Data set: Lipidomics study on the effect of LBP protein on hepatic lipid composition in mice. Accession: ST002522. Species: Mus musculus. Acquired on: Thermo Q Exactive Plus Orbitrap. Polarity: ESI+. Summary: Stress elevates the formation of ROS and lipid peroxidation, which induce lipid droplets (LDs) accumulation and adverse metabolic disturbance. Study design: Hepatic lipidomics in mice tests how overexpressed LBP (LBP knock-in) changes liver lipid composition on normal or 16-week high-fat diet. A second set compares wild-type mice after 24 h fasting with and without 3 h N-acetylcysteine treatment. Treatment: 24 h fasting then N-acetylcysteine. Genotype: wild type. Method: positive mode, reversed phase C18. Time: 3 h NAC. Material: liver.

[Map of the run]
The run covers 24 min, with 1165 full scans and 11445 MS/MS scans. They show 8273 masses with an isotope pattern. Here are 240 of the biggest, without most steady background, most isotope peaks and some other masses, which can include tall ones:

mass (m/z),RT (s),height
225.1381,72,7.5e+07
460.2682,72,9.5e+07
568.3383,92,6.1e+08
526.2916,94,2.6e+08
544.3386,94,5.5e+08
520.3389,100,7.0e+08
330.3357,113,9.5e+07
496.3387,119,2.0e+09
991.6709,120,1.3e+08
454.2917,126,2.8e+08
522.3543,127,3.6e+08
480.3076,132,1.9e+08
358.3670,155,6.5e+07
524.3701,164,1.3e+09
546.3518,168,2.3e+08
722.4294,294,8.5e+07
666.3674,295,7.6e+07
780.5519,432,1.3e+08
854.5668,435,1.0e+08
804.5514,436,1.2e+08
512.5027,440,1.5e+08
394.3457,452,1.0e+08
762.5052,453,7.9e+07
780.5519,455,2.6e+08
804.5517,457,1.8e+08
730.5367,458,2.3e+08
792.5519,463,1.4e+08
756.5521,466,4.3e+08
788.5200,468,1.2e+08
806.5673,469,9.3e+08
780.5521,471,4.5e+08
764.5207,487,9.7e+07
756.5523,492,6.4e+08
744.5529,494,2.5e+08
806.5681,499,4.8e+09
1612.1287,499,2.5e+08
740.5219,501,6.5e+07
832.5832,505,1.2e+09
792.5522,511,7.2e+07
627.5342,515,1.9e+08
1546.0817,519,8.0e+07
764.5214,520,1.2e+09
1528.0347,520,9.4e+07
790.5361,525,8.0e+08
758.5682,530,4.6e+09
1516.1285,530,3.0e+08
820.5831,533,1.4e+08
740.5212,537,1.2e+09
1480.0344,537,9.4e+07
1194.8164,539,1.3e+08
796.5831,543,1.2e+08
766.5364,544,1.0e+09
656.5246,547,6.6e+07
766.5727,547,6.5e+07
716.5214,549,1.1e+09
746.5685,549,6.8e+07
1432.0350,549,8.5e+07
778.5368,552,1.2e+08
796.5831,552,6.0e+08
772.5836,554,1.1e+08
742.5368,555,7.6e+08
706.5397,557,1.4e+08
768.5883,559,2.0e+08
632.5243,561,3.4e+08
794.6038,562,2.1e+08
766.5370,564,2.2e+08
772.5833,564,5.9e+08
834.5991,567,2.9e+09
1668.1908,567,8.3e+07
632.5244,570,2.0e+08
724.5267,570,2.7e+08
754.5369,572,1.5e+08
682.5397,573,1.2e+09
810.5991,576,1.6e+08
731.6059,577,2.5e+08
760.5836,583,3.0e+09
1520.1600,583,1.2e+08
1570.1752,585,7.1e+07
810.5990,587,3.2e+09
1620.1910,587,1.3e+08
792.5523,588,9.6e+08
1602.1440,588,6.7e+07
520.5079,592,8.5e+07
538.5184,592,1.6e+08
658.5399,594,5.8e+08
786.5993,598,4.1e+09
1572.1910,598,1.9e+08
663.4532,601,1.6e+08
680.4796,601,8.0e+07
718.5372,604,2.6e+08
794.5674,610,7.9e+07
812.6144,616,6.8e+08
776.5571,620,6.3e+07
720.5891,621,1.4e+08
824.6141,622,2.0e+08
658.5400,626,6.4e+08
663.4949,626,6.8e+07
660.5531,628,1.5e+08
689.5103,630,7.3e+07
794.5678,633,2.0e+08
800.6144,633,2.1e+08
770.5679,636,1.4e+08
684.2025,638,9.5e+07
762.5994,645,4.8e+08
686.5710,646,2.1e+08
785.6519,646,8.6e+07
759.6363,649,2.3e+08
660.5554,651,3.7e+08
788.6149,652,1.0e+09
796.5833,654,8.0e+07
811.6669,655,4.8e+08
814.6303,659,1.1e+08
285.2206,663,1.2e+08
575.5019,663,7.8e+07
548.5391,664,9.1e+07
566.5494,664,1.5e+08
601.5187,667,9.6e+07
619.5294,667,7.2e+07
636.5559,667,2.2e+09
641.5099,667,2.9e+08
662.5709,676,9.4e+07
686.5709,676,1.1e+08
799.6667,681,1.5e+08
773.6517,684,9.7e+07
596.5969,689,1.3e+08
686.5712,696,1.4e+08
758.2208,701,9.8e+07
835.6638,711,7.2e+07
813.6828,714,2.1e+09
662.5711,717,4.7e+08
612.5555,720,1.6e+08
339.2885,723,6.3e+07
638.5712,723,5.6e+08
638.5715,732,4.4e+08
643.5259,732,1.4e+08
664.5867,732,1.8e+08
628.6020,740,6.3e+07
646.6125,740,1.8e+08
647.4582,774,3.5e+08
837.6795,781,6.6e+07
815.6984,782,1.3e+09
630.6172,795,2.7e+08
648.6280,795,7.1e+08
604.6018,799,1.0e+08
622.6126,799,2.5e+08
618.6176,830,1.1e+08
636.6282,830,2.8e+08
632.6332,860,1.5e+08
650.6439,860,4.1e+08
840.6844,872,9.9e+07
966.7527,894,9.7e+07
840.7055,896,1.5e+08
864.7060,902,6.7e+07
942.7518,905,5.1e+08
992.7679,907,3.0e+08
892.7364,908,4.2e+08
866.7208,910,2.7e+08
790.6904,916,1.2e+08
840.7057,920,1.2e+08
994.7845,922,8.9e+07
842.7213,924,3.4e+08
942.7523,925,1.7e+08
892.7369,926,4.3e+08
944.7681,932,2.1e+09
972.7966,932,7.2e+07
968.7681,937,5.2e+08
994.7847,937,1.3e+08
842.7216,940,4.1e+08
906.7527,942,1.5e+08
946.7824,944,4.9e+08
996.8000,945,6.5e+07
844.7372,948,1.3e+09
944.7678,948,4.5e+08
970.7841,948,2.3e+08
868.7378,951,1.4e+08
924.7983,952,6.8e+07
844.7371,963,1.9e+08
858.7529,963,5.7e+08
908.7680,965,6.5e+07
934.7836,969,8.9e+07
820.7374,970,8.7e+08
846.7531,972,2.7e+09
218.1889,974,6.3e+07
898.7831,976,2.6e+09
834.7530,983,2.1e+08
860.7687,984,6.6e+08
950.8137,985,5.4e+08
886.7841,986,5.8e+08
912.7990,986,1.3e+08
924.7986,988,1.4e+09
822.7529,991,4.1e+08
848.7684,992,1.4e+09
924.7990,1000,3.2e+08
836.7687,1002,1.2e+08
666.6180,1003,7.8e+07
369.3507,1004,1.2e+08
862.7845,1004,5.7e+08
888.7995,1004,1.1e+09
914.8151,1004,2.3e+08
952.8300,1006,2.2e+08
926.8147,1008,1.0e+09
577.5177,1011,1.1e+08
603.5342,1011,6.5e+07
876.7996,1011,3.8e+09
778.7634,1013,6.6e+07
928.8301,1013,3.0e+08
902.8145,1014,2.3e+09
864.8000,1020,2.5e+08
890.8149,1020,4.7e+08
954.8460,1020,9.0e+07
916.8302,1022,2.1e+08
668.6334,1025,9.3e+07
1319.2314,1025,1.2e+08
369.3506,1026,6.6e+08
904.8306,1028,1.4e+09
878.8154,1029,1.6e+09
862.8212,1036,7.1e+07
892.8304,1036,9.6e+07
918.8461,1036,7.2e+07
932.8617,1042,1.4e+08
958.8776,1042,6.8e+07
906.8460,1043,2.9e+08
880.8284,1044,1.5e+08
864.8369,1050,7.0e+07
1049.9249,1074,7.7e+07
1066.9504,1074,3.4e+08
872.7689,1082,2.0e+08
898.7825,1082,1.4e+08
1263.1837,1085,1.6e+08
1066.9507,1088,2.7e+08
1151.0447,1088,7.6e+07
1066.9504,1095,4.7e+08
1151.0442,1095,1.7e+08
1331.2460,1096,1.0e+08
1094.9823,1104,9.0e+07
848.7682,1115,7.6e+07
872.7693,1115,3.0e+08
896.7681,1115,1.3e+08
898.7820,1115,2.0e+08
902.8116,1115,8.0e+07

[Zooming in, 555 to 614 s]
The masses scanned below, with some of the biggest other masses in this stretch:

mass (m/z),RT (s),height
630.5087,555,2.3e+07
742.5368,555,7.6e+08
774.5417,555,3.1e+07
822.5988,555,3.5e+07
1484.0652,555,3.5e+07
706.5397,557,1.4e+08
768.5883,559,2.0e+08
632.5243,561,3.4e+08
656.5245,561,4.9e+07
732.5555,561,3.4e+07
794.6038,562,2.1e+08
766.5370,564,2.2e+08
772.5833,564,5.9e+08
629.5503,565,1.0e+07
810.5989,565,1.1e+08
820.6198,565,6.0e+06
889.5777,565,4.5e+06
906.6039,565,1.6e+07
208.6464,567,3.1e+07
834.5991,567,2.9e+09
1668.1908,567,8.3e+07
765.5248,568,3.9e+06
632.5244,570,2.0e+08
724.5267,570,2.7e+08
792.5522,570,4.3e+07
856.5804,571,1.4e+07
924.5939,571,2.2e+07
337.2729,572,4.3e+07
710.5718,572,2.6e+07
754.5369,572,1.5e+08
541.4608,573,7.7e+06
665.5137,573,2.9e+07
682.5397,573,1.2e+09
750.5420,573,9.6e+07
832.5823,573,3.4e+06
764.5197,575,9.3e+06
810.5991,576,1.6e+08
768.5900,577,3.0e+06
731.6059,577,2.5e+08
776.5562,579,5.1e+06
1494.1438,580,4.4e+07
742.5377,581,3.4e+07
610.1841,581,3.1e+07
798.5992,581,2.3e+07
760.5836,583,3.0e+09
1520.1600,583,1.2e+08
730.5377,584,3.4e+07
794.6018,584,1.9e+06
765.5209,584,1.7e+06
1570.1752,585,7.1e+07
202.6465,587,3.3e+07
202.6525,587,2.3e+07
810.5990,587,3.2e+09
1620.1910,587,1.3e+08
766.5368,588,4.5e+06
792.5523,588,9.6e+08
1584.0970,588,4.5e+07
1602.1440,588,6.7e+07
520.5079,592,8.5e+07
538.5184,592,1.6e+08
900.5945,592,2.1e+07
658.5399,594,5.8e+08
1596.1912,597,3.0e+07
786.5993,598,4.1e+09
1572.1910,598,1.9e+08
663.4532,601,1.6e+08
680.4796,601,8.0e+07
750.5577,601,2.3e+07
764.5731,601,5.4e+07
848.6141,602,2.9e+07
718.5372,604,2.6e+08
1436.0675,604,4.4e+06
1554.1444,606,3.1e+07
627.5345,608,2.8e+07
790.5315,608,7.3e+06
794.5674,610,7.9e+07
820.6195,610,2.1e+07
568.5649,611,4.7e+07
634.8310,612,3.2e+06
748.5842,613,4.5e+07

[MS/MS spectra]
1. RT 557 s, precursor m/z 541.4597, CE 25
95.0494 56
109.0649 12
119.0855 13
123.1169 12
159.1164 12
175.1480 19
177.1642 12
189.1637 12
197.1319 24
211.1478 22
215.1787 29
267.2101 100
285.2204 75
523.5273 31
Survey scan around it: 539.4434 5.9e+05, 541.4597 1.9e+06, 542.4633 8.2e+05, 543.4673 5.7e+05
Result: The ion is C36H61O3+. Estimated probability 0.91.

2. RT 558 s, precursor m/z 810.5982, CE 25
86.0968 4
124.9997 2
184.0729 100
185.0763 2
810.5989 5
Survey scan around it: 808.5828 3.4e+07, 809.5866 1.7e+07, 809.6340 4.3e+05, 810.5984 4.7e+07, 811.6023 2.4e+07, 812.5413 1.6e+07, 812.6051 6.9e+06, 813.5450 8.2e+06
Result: C46H85NO8P+; most likely C46H84NO8P as [M+H]+. No structure assigned. Estimated probability 0.92.

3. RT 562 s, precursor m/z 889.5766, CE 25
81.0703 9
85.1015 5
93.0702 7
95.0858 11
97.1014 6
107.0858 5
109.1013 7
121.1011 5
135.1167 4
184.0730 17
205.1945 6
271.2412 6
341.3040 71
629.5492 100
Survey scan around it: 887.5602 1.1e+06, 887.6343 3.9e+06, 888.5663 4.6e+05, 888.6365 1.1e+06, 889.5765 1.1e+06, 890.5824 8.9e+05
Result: Assigned ions: 629.5492 C41H73O4+, 95.0858 C7H11+, 81.0703 C6H9+. A weak lead: PI 38:3, C47H85O13P, [M+H]+. Estimated probability 0.52.

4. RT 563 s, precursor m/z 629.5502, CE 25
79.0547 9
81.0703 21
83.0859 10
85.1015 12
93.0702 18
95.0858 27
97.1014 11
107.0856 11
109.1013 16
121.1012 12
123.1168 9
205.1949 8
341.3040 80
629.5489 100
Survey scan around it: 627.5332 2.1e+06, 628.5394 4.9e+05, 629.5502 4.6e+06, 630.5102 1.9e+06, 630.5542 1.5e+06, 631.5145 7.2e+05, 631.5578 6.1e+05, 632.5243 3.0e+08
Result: Assigned ions: 95.0858 C7H11+, 93.0702 C7H9+, 81.0703 C6H9+. Tentative composition C41H73O4+. Estimated probability 0.74.

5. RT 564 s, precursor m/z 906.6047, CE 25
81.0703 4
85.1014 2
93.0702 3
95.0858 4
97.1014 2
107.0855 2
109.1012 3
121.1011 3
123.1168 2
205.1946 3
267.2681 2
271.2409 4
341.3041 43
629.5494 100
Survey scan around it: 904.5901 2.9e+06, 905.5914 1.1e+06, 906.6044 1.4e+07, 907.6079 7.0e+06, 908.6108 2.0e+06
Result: Elutes with scan 3, and together they fit one molecule, C47H85O13P, as [M+H]+ there and [M+NH4]+ here. Assigned product ions: 629.5494 C41H73O4+, 95.0858 C7H11+, 81.0703 C6H9+. [M+NH4]+ of PI 38:3, C47H85O13P (rule-based lipid annotation). Sum composition; the individual chains are not resolved.

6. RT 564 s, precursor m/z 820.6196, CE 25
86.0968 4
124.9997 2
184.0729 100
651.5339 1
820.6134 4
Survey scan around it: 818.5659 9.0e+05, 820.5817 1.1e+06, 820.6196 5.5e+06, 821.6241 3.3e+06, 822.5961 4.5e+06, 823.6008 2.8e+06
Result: C48H87NO7P+; most likely C48H86NO7P as [M+H]+. No structure assigned. Estimated probability 0.88.

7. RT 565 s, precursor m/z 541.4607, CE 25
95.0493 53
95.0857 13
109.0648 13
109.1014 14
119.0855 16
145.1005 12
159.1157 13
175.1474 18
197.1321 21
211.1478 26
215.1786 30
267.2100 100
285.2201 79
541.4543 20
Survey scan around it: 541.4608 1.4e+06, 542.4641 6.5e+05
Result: Assigned ions: 211.1478 C16H19+, 95.0493 C6H7O+. The ion is C36H61O3+.

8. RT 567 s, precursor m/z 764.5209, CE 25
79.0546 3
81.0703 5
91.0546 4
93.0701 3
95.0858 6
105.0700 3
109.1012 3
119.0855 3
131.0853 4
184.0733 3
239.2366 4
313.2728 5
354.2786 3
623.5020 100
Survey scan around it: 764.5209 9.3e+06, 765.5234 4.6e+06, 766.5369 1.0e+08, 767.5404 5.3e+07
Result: The ion is C43H75NO8P+.

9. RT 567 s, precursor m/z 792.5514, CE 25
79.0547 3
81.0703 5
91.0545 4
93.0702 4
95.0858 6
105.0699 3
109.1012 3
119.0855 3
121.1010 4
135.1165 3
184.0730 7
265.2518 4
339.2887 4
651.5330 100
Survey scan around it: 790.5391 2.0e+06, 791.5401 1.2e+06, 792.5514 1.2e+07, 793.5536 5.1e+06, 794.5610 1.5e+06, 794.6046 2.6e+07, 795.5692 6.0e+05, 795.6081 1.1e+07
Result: Peaks explained: 184.0730 C5H15NO4P+, 95.0858 C7H11+, 91.0545 C7H7+, 81.0703 C6H9+. The ion is C45H79NO8P+.

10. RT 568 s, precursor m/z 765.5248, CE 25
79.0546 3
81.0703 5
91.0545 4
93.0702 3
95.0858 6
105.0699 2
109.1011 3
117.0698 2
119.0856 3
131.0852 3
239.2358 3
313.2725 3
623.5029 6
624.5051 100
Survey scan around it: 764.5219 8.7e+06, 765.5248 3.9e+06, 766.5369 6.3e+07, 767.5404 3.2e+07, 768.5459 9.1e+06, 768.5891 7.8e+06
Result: The ion is C43H75NO8P+. The selected precursor is its M+1 isotope peak. Estimated probability 0.96.

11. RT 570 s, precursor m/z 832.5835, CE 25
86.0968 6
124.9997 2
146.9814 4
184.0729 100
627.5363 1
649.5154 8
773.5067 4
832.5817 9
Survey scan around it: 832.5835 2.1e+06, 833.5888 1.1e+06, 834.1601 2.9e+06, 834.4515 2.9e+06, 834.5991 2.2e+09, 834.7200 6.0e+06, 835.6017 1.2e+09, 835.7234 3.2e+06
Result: Tentative composition C46H84NNaO8P+. This ion alone may not settle the call. Estimated probability 0.90.

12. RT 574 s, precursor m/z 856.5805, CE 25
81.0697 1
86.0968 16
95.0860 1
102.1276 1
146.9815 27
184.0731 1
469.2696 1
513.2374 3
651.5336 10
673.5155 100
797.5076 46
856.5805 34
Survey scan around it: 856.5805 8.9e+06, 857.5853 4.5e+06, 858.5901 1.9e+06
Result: Fragments: 797.5076 C45H75NaO8P+, 146.9815 C2H5NaO4P+, 86.0968 C5H12N+. A weak lead: PC 40:6, C48H84NO8P, [M+Na]+. Estimated probability 0.61.

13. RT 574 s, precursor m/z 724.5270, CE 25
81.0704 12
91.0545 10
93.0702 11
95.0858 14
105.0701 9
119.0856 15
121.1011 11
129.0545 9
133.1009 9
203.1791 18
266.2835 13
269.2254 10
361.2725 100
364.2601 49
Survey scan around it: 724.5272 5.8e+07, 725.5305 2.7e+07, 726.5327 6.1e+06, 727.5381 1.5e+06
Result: Peaks explained: 203.1791 C15H23+, 119.0856 C9H11+, 95.0858 C7H11+. The ion is C41H75NO7P+. Estimated probability 1.00.

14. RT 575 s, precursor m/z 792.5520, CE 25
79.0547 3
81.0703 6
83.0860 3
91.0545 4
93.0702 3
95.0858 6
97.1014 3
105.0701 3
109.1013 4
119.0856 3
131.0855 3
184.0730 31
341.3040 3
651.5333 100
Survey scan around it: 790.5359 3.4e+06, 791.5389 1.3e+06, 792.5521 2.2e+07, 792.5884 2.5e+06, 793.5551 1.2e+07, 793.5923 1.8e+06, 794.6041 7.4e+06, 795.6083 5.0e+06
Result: Assigned ions: 184.0730 C5H15NO4P+, 81.0703 C6H9+. The ion is C45H79NO8P+.

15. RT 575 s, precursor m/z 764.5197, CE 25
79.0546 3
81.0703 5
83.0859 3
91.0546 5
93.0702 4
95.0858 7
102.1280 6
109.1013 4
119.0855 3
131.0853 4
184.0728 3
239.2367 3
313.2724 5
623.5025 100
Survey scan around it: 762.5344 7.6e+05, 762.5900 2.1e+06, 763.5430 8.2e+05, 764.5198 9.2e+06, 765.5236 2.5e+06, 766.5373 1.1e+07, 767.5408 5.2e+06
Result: Tentative composition C43H75NO8P+. This scan alone may not settle the call.

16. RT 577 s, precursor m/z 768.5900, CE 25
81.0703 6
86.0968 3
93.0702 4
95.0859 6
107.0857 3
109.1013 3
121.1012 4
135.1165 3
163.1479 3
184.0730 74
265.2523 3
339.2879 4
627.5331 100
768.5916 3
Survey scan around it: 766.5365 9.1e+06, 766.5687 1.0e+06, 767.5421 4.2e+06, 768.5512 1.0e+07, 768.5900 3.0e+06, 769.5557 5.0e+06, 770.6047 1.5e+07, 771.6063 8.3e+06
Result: Peaks explained: 627.5331 C41H71O4+, 184.0730 C5H15NO4P+. C44H83NO7P+; most likely C44H82NO7P as [M+H]+. No structure assigned. Estimated probability 0.91.

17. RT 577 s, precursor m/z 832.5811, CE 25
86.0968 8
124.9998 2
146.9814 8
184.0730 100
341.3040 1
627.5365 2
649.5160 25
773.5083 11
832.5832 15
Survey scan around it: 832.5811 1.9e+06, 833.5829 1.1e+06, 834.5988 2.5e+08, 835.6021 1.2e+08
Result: The ion is C46H84NNaO8P+. Estimated probability 0.93. Class: Glycerophospholipids. This ion alone may not settle the call.

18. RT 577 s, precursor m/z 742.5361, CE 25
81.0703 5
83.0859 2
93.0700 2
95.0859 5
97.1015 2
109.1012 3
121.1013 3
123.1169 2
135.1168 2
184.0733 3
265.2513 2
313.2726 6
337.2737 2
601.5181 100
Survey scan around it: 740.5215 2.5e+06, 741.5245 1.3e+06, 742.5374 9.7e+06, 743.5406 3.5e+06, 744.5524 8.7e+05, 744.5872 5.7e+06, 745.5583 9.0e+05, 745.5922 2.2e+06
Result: Assigned ions: 601.5181 C39H69O4+, 95.0859 C7H11+, 81.0703 C6H9+. [M+H]+ of PE 36:3, C41H76NO8P (rule-based lipid annotation).

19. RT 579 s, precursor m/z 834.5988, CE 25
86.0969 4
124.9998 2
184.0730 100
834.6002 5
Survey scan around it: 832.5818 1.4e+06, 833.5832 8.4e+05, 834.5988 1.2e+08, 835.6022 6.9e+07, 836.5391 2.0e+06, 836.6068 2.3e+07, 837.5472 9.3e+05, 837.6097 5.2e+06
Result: Assigned ions: 184.0730 C5H15NO4P+, 86.0969 C5H12N+. C48H85NO8P+; most likely C48H84NO8P as [M+H]+. No structure assigned. Estimated probability 1.00. Class: Glycerophospholipids.

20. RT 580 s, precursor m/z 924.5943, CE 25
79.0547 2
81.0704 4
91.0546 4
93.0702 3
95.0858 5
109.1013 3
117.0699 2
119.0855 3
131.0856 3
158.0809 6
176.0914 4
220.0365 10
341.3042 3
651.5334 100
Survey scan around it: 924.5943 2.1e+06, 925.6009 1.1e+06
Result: Assigned product ions: 220.0365 C7H11NO5P+, 158.0809 C7H12NO3+, 95.0858 C7H11+. Tentative composition C50H87NO12P+. Estimated probability 0.58.

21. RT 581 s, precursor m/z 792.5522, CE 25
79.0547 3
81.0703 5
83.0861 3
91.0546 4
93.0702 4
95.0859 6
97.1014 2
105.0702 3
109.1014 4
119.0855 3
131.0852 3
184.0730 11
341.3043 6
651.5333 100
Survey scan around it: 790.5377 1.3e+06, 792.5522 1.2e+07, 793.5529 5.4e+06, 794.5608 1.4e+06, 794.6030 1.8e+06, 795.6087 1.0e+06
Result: Assigned ions: 341.3043 C21H41O3+, 184.0730 C5H15NO4P+, 95.0859 C7H11+, 91.0546 C7H7+, 81.0703 C6H9+. The ion is C45H79NO8P+.

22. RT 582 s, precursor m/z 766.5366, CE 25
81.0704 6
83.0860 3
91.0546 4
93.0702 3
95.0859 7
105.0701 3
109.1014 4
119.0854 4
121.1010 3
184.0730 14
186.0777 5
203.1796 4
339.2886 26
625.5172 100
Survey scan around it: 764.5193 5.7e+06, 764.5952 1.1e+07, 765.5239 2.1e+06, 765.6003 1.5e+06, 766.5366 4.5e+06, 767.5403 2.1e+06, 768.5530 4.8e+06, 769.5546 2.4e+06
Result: Fragments: 339.2886 C21H39O3+, 203.1796 C15H23+, 184.0730 C5H15NO4P+, 95.0859 C7H11+, 81.0704 C6H9+. The ion is C43H77NO8P+.

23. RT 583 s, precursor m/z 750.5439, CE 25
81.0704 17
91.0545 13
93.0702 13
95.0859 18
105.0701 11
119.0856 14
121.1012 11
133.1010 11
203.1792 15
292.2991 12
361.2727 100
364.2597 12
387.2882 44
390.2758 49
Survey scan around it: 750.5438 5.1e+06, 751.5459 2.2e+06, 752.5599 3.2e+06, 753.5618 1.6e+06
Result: Peaks explained: 203.1792 C15H23+, 119.0856 C9H11+, 95.0859 C7H11+, 93.0702 C7H9+, 91.0545 C7H7+, 81.0704 C6H9+. The ion is C43H77NO7P+. Estimated probability 1.00.

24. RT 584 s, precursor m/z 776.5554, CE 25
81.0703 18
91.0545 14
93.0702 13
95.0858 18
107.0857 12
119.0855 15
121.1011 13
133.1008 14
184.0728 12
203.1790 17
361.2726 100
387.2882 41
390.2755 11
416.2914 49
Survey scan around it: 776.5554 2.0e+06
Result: The ion is C45H79NO7P+. Estimated probability 0.97.

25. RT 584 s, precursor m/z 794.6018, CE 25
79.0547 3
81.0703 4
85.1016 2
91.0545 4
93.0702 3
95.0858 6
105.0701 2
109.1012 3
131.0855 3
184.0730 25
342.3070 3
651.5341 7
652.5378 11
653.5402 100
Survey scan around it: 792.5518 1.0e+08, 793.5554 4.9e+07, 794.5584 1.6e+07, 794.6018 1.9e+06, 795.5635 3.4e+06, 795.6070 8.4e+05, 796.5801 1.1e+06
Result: C46H85NO7P+; most likely C46H84NO7P as [M+H]+. No structure assigned. This scan alone may not settle the call. Estimated probability 0.77. The spectrum may be mixed.

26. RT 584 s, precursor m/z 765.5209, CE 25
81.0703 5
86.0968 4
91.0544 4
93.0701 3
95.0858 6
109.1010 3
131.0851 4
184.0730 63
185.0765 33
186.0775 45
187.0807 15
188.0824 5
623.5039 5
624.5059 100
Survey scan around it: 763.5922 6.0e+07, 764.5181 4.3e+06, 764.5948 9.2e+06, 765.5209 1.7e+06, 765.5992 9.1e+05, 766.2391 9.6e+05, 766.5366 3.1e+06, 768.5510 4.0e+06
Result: The ion is C43H75NO8P+. Estimated probability 0.93. Class: Glycerophospholipids. The selected precursor is its M+1 isotope peak.

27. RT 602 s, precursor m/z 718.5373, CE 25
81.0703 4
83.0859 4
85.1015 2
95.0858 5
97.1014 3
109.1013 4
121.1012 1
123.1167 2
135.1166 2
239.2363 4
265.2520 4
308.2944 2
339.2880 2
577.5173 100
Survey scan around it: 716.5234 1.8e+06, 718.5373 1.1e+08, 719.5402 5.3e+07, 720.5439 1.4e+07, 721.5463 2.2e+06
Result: Fragments are those of a phosphatidylethanolamine. Mass fits PE 34:1, C39H76NO8P, as [M+H]+. Only the total of carbons and double bonds is known.

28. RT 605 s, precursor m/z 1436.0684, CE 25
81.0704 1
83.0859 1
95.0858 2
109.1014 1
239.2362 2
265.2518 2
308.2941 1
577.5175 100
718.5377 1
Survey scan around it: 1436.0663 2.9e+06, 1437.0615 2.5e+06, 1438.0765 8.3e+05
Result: Comes out with scan 27, and the two masses fit one molecule, C39H76NO8P, as [M+H]+ there and [2M+H]+ here. That would make the ion C78H153N2O16P2+.

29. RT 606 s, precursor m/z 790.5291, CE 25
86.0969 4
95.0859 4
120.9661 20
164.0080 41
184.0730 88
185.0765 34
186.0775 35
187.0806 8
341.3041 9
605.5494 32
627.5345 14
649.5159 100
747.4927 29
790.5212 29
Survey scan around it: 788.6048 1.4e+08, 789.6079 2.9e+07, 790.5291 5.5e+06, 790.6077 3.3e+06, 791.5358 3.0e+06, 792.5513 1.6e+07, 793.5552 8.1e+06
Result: Assigned product ions: 747.4927 C41H73NaO8P+, 186.0775 C8H12NO4+, 164.0080 C2H8NNaO4P+, 86.0969 C5H12N+. Tentative composition C43H78NNaO8P+. Estimated probability 0.30.

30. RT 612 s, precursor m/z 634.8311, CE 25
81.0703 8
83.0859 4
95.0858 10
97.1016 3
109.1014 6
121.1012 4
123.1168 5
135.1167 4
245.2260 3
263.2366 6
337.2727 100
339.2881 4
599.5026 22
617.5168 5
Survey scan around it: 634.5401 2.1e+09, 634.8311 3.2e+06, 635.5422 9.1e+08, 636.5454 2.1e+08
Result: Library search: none. Formula: undetermined. Fragments with one fitting formula: 109.1014 C8H13+, 95.0858 C7H11+, 81.0703 C6H9+. The spectrum may be mixed.

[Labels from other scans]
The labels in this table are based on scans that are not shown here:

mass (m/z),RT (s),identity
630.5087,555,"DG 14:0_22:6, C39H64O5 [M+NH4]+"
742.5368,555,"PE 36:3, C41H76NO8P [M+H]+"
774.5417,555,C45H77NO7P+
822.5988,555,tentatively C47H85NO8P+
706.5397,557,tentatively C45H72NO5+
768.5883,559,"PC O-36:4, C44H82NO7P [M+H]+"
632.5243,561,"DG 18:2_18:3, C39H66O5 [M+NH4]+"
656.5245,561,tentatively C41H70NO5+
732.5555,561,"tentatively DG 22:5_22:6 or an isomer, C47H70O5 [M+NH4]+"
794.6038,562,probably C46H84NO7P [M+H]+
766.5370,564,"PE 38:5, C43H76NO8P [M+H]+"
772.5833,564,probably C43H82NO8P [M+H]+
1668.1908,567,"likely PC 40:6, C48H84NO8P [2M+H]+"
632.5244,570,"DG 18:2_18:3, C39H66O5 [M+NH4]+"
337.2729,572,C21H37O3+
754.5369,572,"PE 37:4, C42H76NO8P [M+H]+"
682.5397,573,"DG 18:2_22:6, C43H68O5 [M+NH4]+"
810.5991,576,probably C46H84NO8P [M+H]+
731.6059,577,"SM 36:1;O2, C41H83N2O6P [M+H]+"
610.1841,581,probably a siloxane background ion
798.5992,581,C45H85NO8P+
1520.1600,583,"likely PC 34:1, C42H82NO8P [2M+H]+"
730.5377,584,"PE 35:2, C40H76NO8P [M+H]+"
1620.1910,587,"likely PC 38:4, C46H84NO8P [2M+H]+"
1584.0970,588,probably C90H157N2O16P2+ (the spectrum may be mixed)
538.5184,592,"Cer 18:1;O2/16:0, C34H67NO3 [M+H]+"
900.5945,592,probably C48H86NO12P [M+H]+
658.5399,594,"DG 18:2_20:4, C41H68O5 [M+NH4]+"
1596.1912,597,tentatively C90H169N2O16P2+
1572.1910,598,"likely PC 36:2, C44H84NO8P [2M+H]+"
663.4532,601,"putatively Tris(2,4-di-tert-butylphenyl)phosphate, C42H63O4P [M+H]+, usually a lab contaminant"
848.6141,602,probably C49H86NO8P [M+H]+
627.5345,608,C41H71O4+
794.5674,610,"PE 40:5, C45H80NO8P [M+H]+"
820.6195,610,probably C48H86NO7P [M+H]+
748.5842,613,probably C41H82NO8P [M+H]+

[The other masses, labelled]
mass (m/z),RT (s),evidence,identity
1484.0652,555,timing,probably [2M+H]+ of the molecule that gives 742.5368 (PE 36:3)
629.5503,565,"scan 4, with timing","C41H73O4+, probably an in-source fragment of the molecule that gives 906.6039 (PI 38:3)"
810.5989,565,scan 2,probably C46H84NO8P [M+H]+
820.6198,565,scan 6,probably C48H86NO7P [M+H]+
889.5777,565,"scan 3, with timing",probably [M+H]+ of the molecule that gives 906.6039 (PI 38:3)
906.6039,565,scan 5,"PI 38:3, C47H85O13P [M+NH4]+"
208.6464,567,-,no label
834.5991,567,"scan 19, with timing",probably [M+H]+ of the molecule that gives 1668.1908 (likely PC 40:6)
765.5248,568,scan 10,perhaps an isotope peak of C43H75NO8P+
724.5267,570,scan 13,C41H75NO7P+
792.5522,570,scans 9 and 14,probably C45H79NO8P+
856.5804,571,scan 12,"tentatively PC 40:6, C48H84NO8P [M+Na]+"
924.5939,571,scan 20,tentatively C50H87NO12P+
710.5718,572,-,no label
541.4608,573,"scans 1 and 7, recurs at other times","C36H61O3+ (perhaps background, or a peak's tail)"
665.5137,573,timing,probably [M+H]+ of the molecule that gives 682.5397 (DG 18:2_22:6)
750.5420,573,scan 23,C43H77NO7P+
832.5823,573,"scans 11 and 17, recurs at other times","tentatively C46H84NNaO8P+ (perhaps background, or a peak's tail)"
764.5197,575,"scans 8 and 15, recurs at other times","probably C43H75NO8P+ (perhaps background, or a peak's tail)"
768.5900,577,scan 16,probably C44H82NO7P [M+H]+
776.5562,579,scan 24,C45H79NO7P+
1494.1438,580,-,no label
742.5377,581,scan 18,"PE 36:3, C41H76NO8P [M+H]+"
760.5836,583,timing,probably [M+H]+ of the molecule that gives 1520.1600 (likely PC 34:1)
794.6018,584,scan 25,probably C46H84NO7P [M+H]+ (the spectrum may be mixed)
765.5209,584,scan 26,perhaps an isotope peak of C43H75NO8P+
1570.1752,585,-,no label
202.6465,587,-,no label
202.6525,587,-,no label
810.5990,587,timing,probably [M+H]+ of the molecule that gives 1620.1910 (likely PC 38:4)
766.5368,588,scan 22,probably C43H77NO8P+
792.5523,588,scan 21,probably C45H79NO8P+
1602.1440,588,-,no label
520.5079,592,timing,probably [M+H-H2O]+ of the molecule that gives 538.5184 (Cer 18:1;O2/16:0)
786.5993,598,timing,probably [M+H]+ of the molecule that gives 1572.1910 (likely PC 36:2)
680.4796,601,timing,"probably [M+NH4]+ of the molecule that gives 663.4532 (putatively Tris(2,4-di-tert-butylphenyl)phosphate), usually a lab contaminant"
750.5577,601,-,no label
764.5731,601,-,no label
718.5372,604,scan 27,"PE 34:1, C39H76NO8P [M+H]+"
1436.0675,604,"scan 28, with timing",probably [2M+H]+ of the molecule that gives 718.5372 (PE 34:1)
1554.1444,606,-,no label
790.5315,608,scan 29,tentatively C43H78NNaO8P+
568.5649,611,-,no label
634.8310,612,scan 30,no label

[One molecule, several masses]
- At 555 s, 2 masses probably come from one molecule, PE 36:3 (C41H76NO8P): 742.5368 [M+H]+ and 1484.0652 [2M+H]+.
- At 565 s, 3 masses probably come from one molecule, PI 38:3 (C47H85O13P): 906.6039 [M+NH4]+, 889.5777 [M+H]+ and 629.5503 fragment.
- At 567 s, 2 masses probably come from one molecule, likely PC 40:6 (C48H84NO8P): 1668.1908 [2M+H]+ and 834.5991 [M+H]+.
- At 573 s, 2 masses probably come from one molecule, DG 18:2_22:6 (C43H68O5): 682.5397 [M+NH4]+ and 665.5137 [M+H]+.
- At 583 s, 2 masses probably come from one molecule, likely PC 34:1 (C42H82NO8P): 1520.1600 [2M+H]+ and 760.5836 [M+H]+.
- At 587 s, 2 masses probably come from one molecule, likely PC 38:4 (C46H84NO8P): 1620.1910 [2M+H]+ and 810.5990 [M+H]+.
- At 592 s, 2 masses probably come from one molecule, Cer 18:1;O2/16:0 (C34H67NO3): 538.5184 [M+H]+ and 520.5079 [M+H-H2O]+.
- At 598 s, 2 masses probably come from one molecule, likely PC 36:2 (C44H84NO8P): 1572.1910 [2M+H]+ and 786.5993 [M+H]+.
- At 601 s, 2 masses probably come from one molecule, putatively Tris(2,4-di-tert-butylphenyl)phosphate (C42H63O4P), usually a lab contaminant: 663.4532 [M+H]+ and 680.4796 [M+NH4]+.
- At 604 s, 2 masses probably come from one molecule, PE 34:1 (C39H76NO8P): 718.5372 [M+H]+ and 1436.0675 [2M+H]+.